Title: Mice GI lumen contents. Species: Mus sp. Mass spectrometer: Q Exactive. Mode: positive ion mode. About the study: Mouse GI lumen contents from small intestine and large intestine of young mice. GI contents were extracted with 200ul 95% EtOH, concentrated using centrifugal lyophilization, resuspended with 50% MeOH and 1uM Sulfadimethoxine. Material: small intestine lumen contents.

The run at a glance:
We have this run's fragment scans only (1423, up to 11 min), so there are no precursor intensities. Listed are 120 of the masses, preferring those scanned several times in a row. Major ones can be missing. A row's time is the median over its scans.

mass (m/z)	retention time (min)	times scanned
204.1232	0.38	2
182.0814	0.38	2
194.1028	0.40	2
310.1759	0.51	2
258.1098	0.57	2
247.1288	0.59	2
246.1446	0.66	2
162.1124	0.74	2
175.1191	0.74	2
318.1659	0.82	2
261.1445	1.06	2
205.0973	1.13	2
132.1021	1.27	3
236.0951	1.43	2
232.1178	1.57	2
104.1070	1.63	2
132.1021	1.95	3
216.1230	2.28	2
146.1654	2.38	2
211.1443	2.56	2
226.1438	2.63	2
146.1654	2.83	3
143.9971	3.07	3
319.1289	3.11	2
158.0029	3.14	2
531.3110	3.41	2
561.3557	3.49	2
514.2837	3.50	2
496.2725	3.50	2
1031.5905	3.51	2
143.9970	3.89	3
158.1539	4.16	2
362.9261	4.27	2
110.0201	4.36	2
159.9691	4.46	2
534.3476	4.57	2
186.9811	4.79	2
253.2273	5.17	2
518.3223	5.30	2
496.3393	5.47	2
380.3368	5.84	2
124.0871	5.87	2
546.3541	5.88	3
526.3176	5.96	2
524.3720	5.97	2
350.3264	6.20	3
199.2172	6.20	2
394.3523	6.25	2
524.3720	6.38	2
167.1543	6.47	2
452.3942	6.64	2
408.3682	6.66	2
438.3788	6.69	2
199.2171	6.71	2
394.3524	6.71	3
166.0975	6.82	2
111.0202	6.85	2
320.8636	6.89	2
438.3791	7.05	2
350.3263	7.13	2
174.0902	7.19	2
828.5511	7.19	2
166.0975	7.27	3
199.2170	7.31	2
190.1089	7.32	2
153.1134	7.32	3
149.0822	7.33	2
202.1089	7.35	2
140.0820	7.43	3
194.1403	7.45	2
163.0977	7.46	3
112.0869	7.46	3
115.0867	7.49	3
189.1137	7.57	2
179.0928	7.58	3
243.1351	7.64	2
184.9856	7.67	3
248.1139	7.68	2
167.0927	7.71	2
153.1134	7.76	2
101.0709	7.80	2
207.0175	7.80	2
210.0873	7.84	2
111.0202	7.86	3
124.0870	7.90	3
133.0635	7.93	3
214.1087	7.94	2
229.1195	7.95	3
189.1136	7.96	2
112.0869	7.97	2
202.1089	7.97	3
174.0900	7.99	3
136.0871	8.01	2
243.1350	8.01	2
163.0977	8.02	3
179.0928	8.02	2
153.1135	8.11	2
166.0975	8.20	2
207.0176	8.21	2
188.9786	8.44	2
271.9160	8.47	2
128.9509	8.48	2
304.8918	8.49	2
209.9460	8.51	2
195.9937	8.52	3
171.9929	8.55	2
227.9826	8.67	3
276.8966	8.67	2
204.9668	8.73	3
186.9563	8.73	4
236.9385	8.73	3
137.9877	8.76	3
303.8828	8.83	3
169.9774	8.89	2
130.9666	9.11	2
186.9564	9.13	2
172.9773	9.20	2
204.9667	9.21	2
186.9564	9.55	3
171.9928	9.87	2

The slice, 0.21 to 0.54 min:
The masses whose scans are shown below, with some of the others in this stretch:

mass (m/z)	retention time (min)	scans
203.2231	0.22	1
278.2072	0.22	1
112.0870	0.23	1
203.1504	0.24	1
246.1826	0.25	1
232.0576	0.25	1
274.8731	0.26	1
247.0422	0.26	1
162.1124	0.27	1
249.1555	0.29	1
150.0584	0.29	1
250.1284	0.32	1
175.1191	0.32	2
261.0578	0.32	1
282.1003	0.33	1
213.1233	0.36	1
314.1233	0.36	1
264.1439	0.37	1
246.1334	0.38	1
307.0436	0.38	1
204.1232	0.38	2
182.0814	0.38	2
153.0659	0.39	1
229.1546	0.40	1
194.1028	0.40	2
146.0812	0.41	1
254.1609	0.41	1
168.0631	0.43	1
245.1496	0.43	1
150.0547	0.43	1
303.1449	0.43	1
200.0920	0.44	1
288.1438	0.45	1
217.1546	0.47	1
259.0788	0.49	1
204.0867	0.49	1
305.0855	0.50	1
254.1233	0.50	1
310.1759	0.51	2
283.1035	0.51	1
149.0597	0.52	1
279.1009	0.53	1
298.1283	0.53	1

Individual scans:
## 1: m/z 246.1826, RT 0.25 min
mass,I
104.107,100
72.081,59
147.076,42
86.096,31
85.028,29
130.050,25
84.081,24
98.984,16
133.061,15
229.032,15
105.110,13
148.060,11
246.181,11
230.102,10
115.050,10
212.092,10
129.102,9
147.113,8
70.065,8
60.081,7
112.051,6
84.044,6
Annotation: Low-mass fragments fit 147.113 C6H15N2O2+, 147.076 C5H11N2O3+, 130.050 C5H8NO3+, 129.102 C6H13N2O+, 115.050 C4H7N2O2+, 104.107 C5H14NO+, 86.096 C5H12N+, 85.028 C4H5O2+, 84.081 C5H10N+, 84.044 C4H6NO+, 72.081 C4H10N+, 70.065 C4H8N+, 60.081 C3H10N+. Possible markers: 104.107 (choline), 86.096 (leucine or isoleucine immonium), 85.028 (the acylcarnitine marker).

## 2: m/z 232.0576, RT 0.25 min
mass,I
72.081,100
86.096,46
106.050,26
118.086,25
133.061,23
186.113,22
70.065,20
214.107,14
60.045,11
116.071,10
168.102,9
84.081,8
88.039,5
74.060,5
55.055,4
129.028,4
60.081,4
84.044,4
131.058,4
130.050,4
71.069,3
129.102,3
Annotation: Low-mass fragments fit 118.086 C5H12NO2+, 106.050 C3H8NO3+, 72.081 C4H10N+, 70.065 C4H8N+, 60.045 C2H6NO+. Possible markers: 70.065 (proline immonium). Ranked ion formulas (unconfirmed): C5H15NO7P+ 0.25.

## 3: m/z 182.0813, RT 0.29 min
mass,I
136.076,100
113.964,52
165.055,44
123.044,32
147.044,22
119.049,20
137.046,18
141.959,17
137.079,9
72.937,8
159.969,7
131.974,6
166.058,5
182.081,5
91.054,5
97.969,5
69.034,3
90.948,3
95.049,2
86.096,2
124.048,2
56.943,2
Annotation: Best structure, with high confidence: Tyrosine, NC(Cc1ccc(O)cc1)C(=O)O (C9H11NO3, [M+H]+).
Ranked candidates for C9H11NO3 [M+H]+:
- Tyrosine, NC(Cc1ccc(O)cc1)C(=O)O: 0.94
- not listed: 0.06
Peak formulas, by exact mass:
- m/z 182.081 C9H12NO3+ (precursor)
- m/z 165.055 C9H9O3+ (loss of NH3)
- m/z 147.044 C9H7O2+ (loss of H2O + NH3)
- m/z 136.076 C8H10NO+ tyrosine immonium
- m/z 123.044 C7H7O2+ (loss of C2H5NO)
- m/z 119.049 C8H7O+ (loss of CH5NO2)
- m/z 91.054 C7H7+ benzyl/tropylium

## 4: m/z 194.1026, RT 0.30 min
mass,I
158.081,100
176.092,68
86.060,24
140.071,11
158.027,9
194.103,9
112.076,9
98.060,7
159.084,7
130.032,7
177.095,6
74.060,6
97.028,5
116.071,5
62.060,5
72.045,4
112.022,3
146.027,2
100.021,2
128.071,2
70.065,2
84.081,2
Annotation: Level 3: related to the [M+H]+ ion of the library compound, CC(CO)NC(C=O)C(O)C(O)C(O)CO, with -C2H4O (-44.0262 Da). 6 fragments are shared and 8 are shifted. Formula C7H15NO5, [M+H]+. The formula is firmer than the structure.
Peak formulas, by exact mass:
- m/z 194.103 C7H16NO5+ (precursor)
- m/z 176.092 C7H14NO4+ (loss of H2O)
- m/z 158.081 C7H12NO3+ (loss of 2 H2O)
- m/z 140.071 C7H10NO2+ (loss of 3 H2O)
- m/z 128.071 C6H10NO2+
- m/z 116.071 C5H10NO2+ (loss of C2H6O3)
- m/z 112.076 C6H10NO+
- m/z 98.060 C5H8NO+
- m/z 97.028 C5H5O2+
- m/z 86.060 C4H8NO+ (loss of C3H8O4)
- m/z 84.081 C5H10N+ (loss of C2H6O5)
- m/z 74.060 C3H8NO+ (loss of C4H8O4)
- m/z 72.045 C3H6NO+ (loss of C4H10O4)
- m/z 70.065 C4H8N+ (loss of C3H8O5)

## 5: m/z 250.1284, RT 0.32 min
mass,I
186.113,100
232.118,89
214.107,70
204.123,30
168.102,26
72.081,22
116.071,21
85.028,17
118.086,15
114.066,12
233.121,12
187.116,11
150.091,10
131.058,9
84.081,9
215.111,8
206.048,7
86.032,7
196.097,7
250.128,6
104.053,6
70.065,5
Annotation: Ion C10H20NO6+, likely [M+H]+ of C10H19NO6; structure open. Likely class: Carboxylic acids and derivatives.
Ranked candidates for C10H19NO6 [M+H]+:
- CC(C)C(NCC1(O)OCC(O)C1O)C(=O)O (in silico): 0.14
- CC(C)C(NCC(=O)C(O)C(O)CO)C(=O)O: 0.13
- O=C(O)CCCCNCC1(O)OCC(O)C1O: 0.04
- not listed: 0.69
Peak formulas, by exact mass:
- m/z 250.128 C10H20NO6+ (precursor)
- m/z 232.118 C10H18NO5+ (loss of H2O)
- m/z 214.107 C10H16NO4+ (loss of 2 H2O)
- m/z 204.123 C9H18NO4+ (loss of CH2O2)
- m/z 196.097 C10H14NO3+ (loss of 3 H2O)
- m/z 186.113 C9H16NO3+ (loss of CH2O2 + H2O)
- m/z 168.102 C9H14NO2+
- m/z 150.091 C9H12NO+
- m/z 118.086 C5H12NO2+ (loss of C5H8O4)
- m/z 116.071 C5H10NO2+ (loss of C5H10O4)
- m/z 85.028 C4H5O2+ (loss of C6H15NO4)
- m/z 84.081 C5H10N+ (loss of C5H10O6)
- m/z 72.081 C4H10N+ (loss of C6H10O6)
- m/z 70.065 C4H8N+ (loss of C6H12O6)

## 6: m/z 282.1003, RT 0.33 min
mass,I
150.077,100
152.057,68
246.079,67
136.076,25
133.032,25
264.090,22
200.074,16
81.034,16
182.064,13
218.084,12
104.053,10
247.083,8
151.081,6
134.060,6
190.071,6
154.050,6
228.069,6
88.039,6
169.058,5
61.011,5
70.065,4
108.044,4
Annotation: Ion C10H20NO6S+, likely [M+H]+ of C10H19NO6S; structure open. A better scan would help confirm this.
Peak formulas, by exact mass:
- m/z 264.090 C10H18NO5S+ (loss of H2O)
- m/z 246.079 C10H16NO4S+ (loss of 2 H2O)
- m/z 228.069 C10H14NO3S+ (loss of 3 H2O)
- m/z 218.084 C9H16NO3S+ (loss of CH2O2 + H2O)
- m/z 200.074 C9H14NO2S+
- m/z 190.071 C7H12NO5+ (loss of C3H8OS)
- m/z 182.064 C9H12NOS+
- m/z 154.050 C7H8NO3+
- m/z 136.076 C8H10NO+
- m/z 134.060 C8H8NO+
- m/z 133.032 C5H9O2S+ (loss of C5H11NO4)
- m/z 108.044 C6H6NO+
- m/z 104.053 C4H10NS+ (loss of C6H10O6)
- m/z 88.039 C3H6NO2+ (loss of C7H14O4S)
- m/z 81.034 C5H5O+
- m/z 70.065 C4H8N+
- m/z 61.011 C2H5S+

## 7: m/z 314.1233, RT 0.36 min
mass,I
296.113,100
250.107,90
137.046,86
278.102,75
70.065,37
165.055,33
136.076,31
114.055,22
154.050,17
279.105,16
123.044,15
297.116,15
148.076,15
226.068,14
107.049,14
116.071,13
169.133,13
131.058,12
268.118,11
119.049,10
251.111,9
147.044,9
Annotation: Ion C14H20NO7+, likely [M+H]+ of C14H19NO7; structure open. Likely class: Carboxylic acids and derivatives.
Ranked candidates for C14H19NO7 [M+H]+:
- O=C(O)C(Cc1ccc(O)cc1)NCC1(O)OCC(O)C1O (in silico): 0.13
- O=C(O)C(Cc1ccc(O)cc1)NCC(=O)C(O)C(O)CO (in silico): 0.06
- not listed: 0.81
Peak formulas, by exact mass:
- m/z 296.113 C14H18NO6+ (loss of H2O)
- m/z 278.102 C14H16NO5+ (loss of 2 H2O)
- m/z 268.118 C13H18NO5+ (loss of CH2O2)
- m/z 250.107 C13H16NO4+ (loss of CH2O2 + H2O)
- m/z 165.055 C9H9O3+ (loss of C5H11NO4)
- m/z 154.050 C7H8NO3+ (loss of C7H12O4)
- m/z 148.076 C9H10NO+ (loss of C5H10O6)
- m/z 147.044 C9H7O2+ (loss of C5H13NO5)
- m/z 136.076 C8H10NO+ (loss of C6H10O6)
- m/z 123.044 C7H7O2+ (loss of C7H13NO5)
- m/z 119.049 C8H7O+ (loss of C6H13NO6)
- m/z 116.071 C5H10NO2+ (loss of C9H10O5)
- m/z 114.055 C5H8NO2+
- m/z 107.049 C7H7O+
- m/z 70.065 C4H8N+

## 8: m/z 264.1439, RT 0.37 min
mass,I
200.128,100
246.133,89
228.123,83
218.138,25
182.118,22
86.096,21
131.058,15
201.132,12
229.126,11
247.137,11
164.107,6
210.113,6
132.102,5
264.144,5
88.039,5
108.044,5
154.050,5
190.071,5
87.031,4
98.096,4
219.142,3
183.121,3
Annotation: Level 3: related to the [M+H]+ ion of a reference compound, CC(C)CC(NC(C=O)C(O)C(O)C(O)CO)C(=O)O, with -CH2O (-30.0106 Da). (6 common, 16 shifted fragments) So [M+H]+ of C11H21NO6. The formula is firmer than the structure.
Peak formulas, by exact mass:
- m/z 264.144 C11H22NO6+ (precursor)
- m/z 246.133 C11H20NO5+ (loss of H2O)
- m/z 228.123 C11H18NO4+ (loss of 2 H2O)
- m/z 218.138 C10H20NO4+ (loss of CH2O2)
- m/z 210.113 C11H16NO3+ (loss of 3 H2O)
- m/z 200.128 C10H18NO3+ (loss of CH2O2 + H2O)
- m/z 190.071 C7H12NO5+ (loss of C4H10O)
- m/z 182.118 C10H16NO2+
- m/z 164.107 C10H14NO+
- m/z 132.102 C6H14NO2+ (loss of C5H8O4)
- m/z 98.096 C6H12N+ (loss of C5H10O6)
- m/z 88.039 C3H6NO2+ (loss of C8H16O4)
- m/z 86.096 C5H12N+ (loss of C6H10O6)

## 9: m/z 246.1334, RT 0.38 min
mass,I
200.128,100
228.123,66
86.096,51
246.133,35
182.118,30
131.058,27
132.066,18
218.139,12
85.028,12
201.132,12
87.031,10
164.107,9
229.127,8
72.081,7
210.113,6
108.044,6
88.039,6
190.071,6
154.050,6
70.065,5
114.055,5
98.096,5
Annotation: Elutes with scan 8, and the two masses fit one molecule, C11H21NO6, as [M+H]+ there and [M+H-H2O]+ here. So this ion is probably C11H20NO5+.
Peak formulas, by exact mass:
- m/z 246.133 C11H20NO5+ (precursor)
- m/z 228.123 C11H18NO4+ (loss of H2O)
- m/z 218.139 C10H20NO4+ (loss of CO)
- m/z 210.113 C11H16NO3+ (loss of 2 H2O)
- m/z 200.128 C10H18NO3+ (loss of CH2O2)
- m/z 190.071 C7H12NO5+ (loss of C4H8)
- m/z 182.118 C10H16NO2+ (loss of CH2O2 + H2O)
- m/z 164.107 C10H14NO+
- m/z 132.066 C5H10NO3+ (loss of C6H10O2)
- m/z 114.055 C5H8NO2+ (loss of C6H12O3)
- m/z 108.044 C6H6NO+
- m/z 98.096 C6H12N+ (loss of C5H8O5)
- m/z 88.039 C3H6NO2+ (loss of C8H14O3)
- m/z 86.096 C5H12N+ (loss of C6H8O5)
- m/z 85.028 C4H5O2+ (loss of C7H15NO3)
- m/z 72.081 C4H10N+ (loss of C7H10O5)
- m/z 70.065 C4H8N+ (loss of C7H12O5)

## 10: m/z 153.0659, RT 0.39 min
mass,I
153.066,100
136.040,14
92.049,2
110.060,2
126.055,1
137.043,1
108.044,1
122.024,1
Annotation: Best structure, with high confidence: N1-Methyl-2-pyridone-5-carboxamide, Cn1cc(C(N)=O)ccc1=O (C7H8N2O2, [M+H]+). Likely class: Pyridines and derivatives.
Ranked candidates for C7H8N2O2 [M+H]+:
- N1-Methyl-2-pyridone-5-carboxamide, Cn1cc(C(N)=O)ccc1=O: 0.95
- not listed: 0.05
Peak formulas, by exact mass:
- m/z 153.066 C7H9N2O2+ (precursor)
- m/z 136.040 C7H6NO2+ (loss of NH3)
- m/z 126.055 C6H8NO2+ (loss of HCN)
- m/z 122.024 C6H4NO2+ (loss of CH5N)
- m/z 110.060 C6H8NO+ (loss of HNCO)
- m/z 108.044 C6H6NO+ (loss of CH3NO)
- m/z 92.049 C6H6N+ (loss of CH3NO2)

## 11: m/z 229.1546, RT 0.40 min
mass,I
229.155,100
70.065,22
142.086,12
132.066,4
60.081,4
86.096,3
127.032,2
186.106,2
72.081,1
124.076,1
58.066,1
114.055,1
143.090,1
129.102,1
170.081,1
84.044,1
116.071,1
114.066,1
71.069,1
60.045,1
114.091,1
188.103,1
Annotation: Ion formula C11H21N2O3+; adduct and structure open.
Peak formulas, by exact mass:
- m/z 229.155 C11H21N2O3+ (precursor)
- m/z 142.086 C7H12NO2+ (loss of C4H9NO)
- m/z 132.066 C5H10NO3+ (loss of C6H11N)
- m/z 129.102 C6H13N2O+ (loss of C5H8O2)
- m/z 124.076 C7H10NO+ (loss of C4H11NO2)
- m/z 114.055 C5H8NO2+ (loss of C6H13NO)
- m/z 86.096 C5H12N+ (loss of C6H9NO3)
- m/z 72.081 C4H10N+ (loss of C7H11NO3)
- m/z 70.065 C4H8N+ (loss of C7H13NO3)
- m/z 60.081 C3H10N+ (loss of C8H11NO3)
- m/z 58.066 C3H8N+ (loss of C8H13NO3)

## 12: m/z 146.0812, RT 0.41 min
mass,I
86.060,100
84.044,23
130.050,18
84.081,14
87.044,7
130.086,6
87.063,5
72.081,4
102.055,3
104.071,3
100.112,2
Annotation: Formula C6H11NO3, ion [M+H]+. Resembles 4-acetamidobutanoate (CC(=O)NCCCC(=O)O) but not peak for peak; possibly an isomer.
Peak formulas, by exact mass:
- m/z 104.071 C4H10NO2+ (loss of C2H2O)
- m/z 87.044 C4H7O2+ (loss of C2H5NO)
- m/z 86.060 C4H8NO+ (loss of C2H4O2)
- m/z 84.081 C5H10N+ (loss of CH2O3)

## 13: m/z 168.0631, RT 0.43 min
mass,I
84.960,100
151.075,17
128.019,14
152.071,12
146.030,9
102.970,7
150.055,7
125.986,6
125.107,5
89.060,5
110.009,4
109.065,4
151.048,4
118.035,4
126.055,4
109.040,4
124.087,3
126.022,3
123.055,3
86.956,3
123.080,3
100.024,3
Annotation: Elutes with scan 12, and the two masses fit one molecule, C6H11NO3, as [M+H]+ there and [M+Na]+ here. So this ion is probably C6H11NNaO3+.

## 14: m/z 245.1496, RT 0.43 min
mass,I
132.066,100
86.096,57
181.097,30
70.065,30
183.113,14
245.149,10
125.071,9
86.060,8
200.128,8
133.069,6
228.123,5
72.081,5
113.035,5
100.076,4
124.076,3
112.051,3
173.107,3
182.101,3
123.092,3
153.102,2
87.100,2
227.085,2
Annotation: Ion C11H21N2O4+, likely [M+H]+ of C11H20N2O4; structure open. Likely class: Carboxylic acids and derivatives.
Ranked candidates for C11H20N2O4 [M+H]+:
- isoleucyl-hydroxyproline, CCC(C)C(N)C(=O)N1CC(O)CC1C(=O)O: 0.15
- CC(C)CC(N)C(=O)N1CC(O)CC1C(=O)O: 0.14
- not listed: 0.71
Peak formulas, by exact mass:
- m/z 245.149 C11H21N2O4+ (precursor)
- m/z 228.123 C11H18NO4+ (loss of NH3)
- m/z 200.128 C10H18NO3+ (loss of CH3NO)
- m/z 183.113 C9H15N2O2+ (loss of C2H6O2)
- m/z 181.097 C9H13N2O2+
- m/z 132.066 C5H10NO3+ (loss of C6H11NO)
- m/z 125.071 C6H9N2O+ (loss of C5H12O3)
- m/z 113.035 C4H5N2O2+ (loss of C7H16O2)
- m/z 100.076 C5H10NO+ (loss of C6H11NO3)
- m/z 86.096 C5H12N+ (loss of C6H9NO4)
- m/z 86.060 C4H8NO+ (loss of C7H13NO3)
- m/z 72.081 C4H10N+ (loss of C7H11NO4)
- m/z 70.065 C4H8N+ (loss of C7H13NO4)

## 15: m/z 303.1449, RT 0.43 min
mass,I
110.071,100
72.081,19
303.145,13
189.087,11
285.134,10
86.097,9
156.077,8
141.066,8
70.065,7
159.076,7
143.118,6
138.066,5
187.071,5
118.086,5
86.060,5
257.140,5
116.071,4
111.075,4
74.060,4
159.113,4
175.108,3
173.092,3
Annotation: Tentatively Histidinyl-Phenylalanine, NC(Cc1cnc[nH]1)C(=O)NC(Cc1ccccc1)C(=O)O or a related isomer (C15H18N4O3, [M+H]+). Likely class: Carboxylic acids and derivatives.
Ranked candidates for C15H18N4O3 [M+H]+:
- Histidinyl-Phenylalanine, NC(Cc1cnc[nH]1)C(=O)NC(Cc1ccccc1)C(=O)O: 0.13
- Phe-his, NC(Cc1ccccc1)C(=O)NC(Cc1cnc[nH]1)C(=O)O: 0.06
- not listed: 0.81
Peak formulas, by exact mass:
- m/z 303.145 C15H19N4O3+ (precursor)
- m/z 285.134 C15H17N4O2+ (loss of H2O)
- m/z 257.140 C14H17N4O+ (loss of CH2O2)
- m/z 159.076 C6H11N2O3+ (loss of C9H8N2)
- m/z 156.077 C6H10N3O2+ (loss of C9H9NO)
- m/z 143.118 C7H15N2O+ (loss of C8H4N2O2)
- m/z 141.066 C6H9N2O2+ (loss of C9H10N2O)
- m/z 138.066 C6H8N3O+ (loss of C9H11NO2)
- m/z 118.086 C5H12NO2+ (loss of C10H7N3O)
- m/z 110.071 C5H8N3+ (loss of C10H11NO3)
- m/z 86.097 C5H12N+
- m/z 86.060 C4H8NO+
- m/z 72.081 C4H10N+
- m/z 70.065 C4H8N+

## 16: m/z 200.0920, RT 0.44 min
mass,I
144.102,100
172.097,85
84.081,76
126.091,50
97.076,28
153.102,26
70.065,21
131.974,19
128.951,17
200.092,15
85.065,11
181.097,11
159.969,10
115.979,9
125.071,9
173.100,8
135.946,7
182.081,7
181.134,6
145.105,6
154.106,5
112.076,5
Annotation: Ion formula C9H14NO4+; adduct and structure open.
Ranked candidates for C9H13NO4 [M+H]+:
- 1-(2-oxopropanoyl)piperidine-2-carboxylic acid, CC(=O)C(=O)N1CCCCC1C(=O)O: 0.16
- not listed: 0.84
Peak formulas, by exact mass:
- m/z 200.092 C9H14NO4+ (precursor)
- m/z 182.081 C9H12NO3+ (loss of H2O)
- m/z 172.097 C8H14NO3+ (loss of CO)
- m/z 144.102 C7H14NO2+ (loss of C2O2)
- m/z 126.091 C7H12NO+ (loss of C2H2O3)
- m/z 112.076 C6H10NO+ (loss of C3H4O3)
- m/z 85.065 C5H9O+ (loss of C4H5NO3)
- m/z 84.081 C5H10N+ (loss of C4H4O4)
- m/z 70.065 C4H8N+ (loss of C5H6O4)

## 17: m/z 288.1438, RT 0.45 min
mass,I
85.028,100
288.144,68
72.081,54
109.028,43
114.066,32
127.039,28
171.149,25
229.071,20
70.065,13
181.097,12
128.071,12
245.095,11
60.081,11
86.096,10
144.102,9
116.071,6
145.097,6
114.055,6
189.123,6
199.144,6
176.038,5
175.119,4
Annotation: Tentative composition C13H22NO6+. Another ion of the same compound would help confirm this.
Peak formulas, by exact mass:
- m/z 288.144 C13H22NO6+ (precursor)
- m/z 229.071 C10H13O6+ (loss of C3H9N)
- m/z 144.102 C7H14NO2+ (loss of C6H8O4)
- m/z 128.071 C6H10NO2+ (loss of C7H12O4)
- m/z 127.039 C6H7O3+ (loss of C7H15NO3)
- m/z 114.055 C5H8NO2+ (loss of C8H14O4)
- m/z 109.028 C6H5O2+ (loss of C7H17NO4)
- m/z 86.096 C5H12N+
- m/z 85.028 C4H5O2+
- m/z 72.081 C4H10N+
- m/z 70.065 C4H8N+
- m/z 60.081 C3H10N+

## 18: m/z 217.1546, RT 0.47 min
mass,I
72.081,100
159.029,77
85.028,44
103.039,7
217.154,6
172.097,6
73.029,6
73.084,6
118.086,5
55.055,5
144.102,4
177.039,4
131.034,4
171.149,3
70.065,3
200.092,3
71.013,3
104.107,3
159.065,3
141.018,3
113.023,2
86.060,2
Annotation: Ion C10H21N2O3+, likely [M+H]+ of C10H20N2O3; structure open. Likely class: Carboxylic acids and derivatives.
Ranked candidates for C10H20N2O3 [M+H]+:
- Valylvaline, CC(C)C(N)C(=O)NC(C(=O)O)C(C)C: 0.13
- not listed: 0.87
Peak formulas, by exact mass:
- m/z 217.154 C10H21N2O3+ (precursor)
- m/z 172.097 C8H14NO3+ (loss of C2H7N)
- m/z 144.102 C7H14NO2+ (loss of C3H7NO)
- m/z 118.086 C5H12NO2+ (loss of C5H9NO)
- m/z 103.039 C4H7O3+ (loss of C6H14N2)
- m/z 85.028 C4H5O2+ (loss of C6H16N2O)
- m/z 73.029 C3H5O2+ (loss of C7H16N2O)
- m/z 72.081 C4H10N+ (loss of C6H11NO3)
- m/z 55.055 C4H7+ (loss of C6H14N2O3)

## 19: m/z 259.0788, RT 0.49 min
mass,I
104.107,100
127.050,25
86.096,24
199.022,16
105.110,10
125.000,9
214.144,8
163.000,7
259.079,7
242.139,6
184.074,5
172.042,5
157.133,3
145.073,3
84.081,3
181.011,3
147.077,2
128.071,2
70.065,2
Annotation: Low-mass fragments fit 127.050 C5H7N2O2+.

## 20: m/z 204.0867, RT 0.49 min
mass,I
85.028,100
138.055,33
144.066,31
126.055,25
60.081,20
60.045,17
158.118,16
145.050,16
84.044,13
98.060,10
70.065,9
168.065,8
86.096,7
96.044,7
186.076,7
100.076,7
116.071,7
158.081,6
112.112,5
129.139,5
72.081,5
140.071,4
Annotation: Tentatively N-acetylglucosamine, CC(=O)NC1C(O)OC(CO)C(O)C1O (C8H15NO6, [M+H-H2O]+). Likely class: Organooxygen compounds.
Ranked candidates:
- N-acetylglucosamine, CC(=O)NC1C(O)OC(CO)C(O)C1O as [M+H-H2O]+: 0.55
- N-Acetyl-glucopyranosylamine, CC(=O)NC1OC(CO)C(O)C(O)C1O as [M+H-H2O]+: 0.09
- CC1=NC2C(O1)OC(CO)C(O)C2O as [M+H]+: 0.03
- not listed: 0.33
Peak formulas, by exact mass:
- m/z 186.076 C8H12NO4+ (loss of H2O)
- m/z 168.065 C8H10NO3+ (loss of 2 H2O)
- m/z 158.081 C7H12NO3+ (loss of CH2O2)
- m/z 145.050 C6H9O4+ (loss of C2H5NO)
- m/z 144.066 C6H10NO3+ (loss of C2H4O2)
- m/z 140.071 C7H10NO2+ (loss of CH2O2 + H2O)
- m/z 138.055 C7H8NO2+
- m/z 126.055 C6H8NO2+ (loss of C2H6O3)
- m/z 116.071 C5H10NO2+ (loss of C3H4O3)
- m/z 100.076 C5H10NO+ (loss of C3H4O4)
- m/z 98.060 C5H8NO+ (loss of C3H6O4)
- m/z 96.044 C5H6NO+ (loss of C3H8O4)
- m/z 86.096 C5H12N+ (loss of C3H2O5)
- m/z 85.028 C4H5O2+ (loss of C4H9NO3)
- m/z 84.044 C4H6NO+ (loss of C4H8O4)
- m/z 72.081 C4H10N+ (loss of C4H4O5)
- m/z 70.065 C4H8N+ (loss of C4H6O5)
- m/z 60.081 C3H10N+ (loss of C5H4O5)
- m/z 60.045 C2H6NO+ (loss of C6H8O4)

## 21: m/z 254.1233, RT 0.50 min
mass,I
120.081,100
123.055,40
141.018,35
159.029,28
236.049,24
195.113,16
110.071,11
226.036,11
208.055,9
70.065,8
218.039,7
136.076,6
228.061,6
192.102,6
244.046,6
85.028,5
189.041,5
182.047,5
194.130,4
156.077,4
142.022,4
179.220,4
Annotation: Low-mass fragments fit 123.055 C6H7N2O+, 110.071 C5H8N3+, 70.065 C4H8N+.

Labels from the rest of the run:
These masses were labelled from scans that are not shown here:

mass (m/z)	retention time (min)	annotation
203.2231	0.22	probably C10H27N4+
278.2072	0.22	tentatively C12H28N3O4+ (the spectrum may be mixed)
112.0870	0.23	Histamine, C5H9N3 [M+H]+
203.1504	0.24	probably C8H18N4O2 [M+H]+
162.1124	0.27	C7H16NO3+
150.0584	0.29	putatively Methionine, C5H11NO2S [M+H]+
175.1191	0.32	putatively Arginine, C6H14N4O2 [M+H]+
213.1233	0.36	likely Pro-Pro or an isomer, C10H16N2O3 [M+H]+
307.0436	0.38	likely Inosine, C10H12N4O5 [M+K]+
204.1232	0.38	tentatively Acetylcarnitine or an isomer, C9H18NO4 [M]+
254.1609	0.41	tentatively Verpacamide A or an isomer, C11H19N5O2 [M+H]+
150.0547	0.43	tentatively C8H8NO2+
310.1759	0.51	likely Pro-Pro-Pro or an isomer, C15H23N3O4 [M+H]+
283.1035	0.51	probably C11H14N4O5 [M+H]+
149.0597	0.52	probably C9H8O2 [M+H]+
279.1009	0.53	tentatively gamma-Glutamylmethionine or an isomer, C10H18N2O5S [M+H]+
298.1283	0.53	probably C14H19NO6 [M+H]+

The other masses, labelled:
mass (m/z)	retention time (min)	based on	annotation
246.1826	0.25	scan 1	unassigned
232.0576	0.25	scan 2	unassigned
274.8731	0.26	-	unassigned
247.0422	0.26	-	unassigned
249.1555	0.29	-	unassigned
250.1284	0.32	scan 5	probably C10H19NO6 [M+H]+
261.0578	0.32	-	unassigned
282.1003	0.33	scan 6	probably C10H19NO6S [M+H]+
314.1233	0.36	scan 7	probably C14H19NO7 [M+H]+
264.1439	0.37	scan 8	probably C11H21NO6 [M+H]+
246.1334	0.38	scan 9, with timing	probably [M+H-H2O]+ of the molecule that gives 264.1439 (C11H21NO6)
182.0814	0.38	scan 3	Tyrosine, C9H11NO3 [M+H]+
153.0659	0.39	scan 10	N1-Methyl-2-pyridone-5-carboxamide, C7H8N2O2 [M+H]+
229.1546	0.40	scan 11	C11H21N2O3+
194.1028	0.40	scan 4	probably C7H15NO5 [M+H]+
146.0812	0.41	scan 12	tentatively 4-acetamidobutanoate or an isomer, C6H11NO3 [M+H]+
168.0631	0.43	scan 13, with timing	probably [M+Na]+ of the molecule that gives 146.0812 (tentatively 4-acetamidobutanoate or an isomer)
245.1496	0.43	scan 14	probably C11H20N2O4 [M+H]+
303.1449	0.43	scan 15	tentatively Histidinyl-Phenylalanine or an isomer, C15H18N4O3 [M+H]+
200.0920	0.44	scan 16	C9H14NO4+
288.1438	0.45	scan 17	tentatively C13H22NO6+
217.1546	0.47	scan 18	probably C10H20N2O3 [M+H]+
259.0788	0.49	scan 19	unassigned
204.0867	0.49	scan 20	tentatively N-acetylglucosamine, C8H15NO6 [M+H-H2O]+
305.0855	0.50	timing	probably [M+Na]+ of the molecule that gives 283.1035 (C11H14N4O5)
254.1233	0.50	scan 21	unassigned

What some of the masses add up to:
- At 0.37 min, 2 masses probably come from one molecule, C11H21NO6: 264.1439 [M+H]+ and 246.1334 [M+H-H2O]+.
- At 0.41 min, 2 masses probably come from one molecule, tentatively 4-acetamidobutanoate or an isomer (C6H11NO3): 146.0812 [M+H]+ and 168.0631 [M+Na]+.
- At 0.51 min, 2 masses probably come from one molecule, C11H14N4O5: 283.1035 [M+H]+ and 305.0855 [M+Na]+.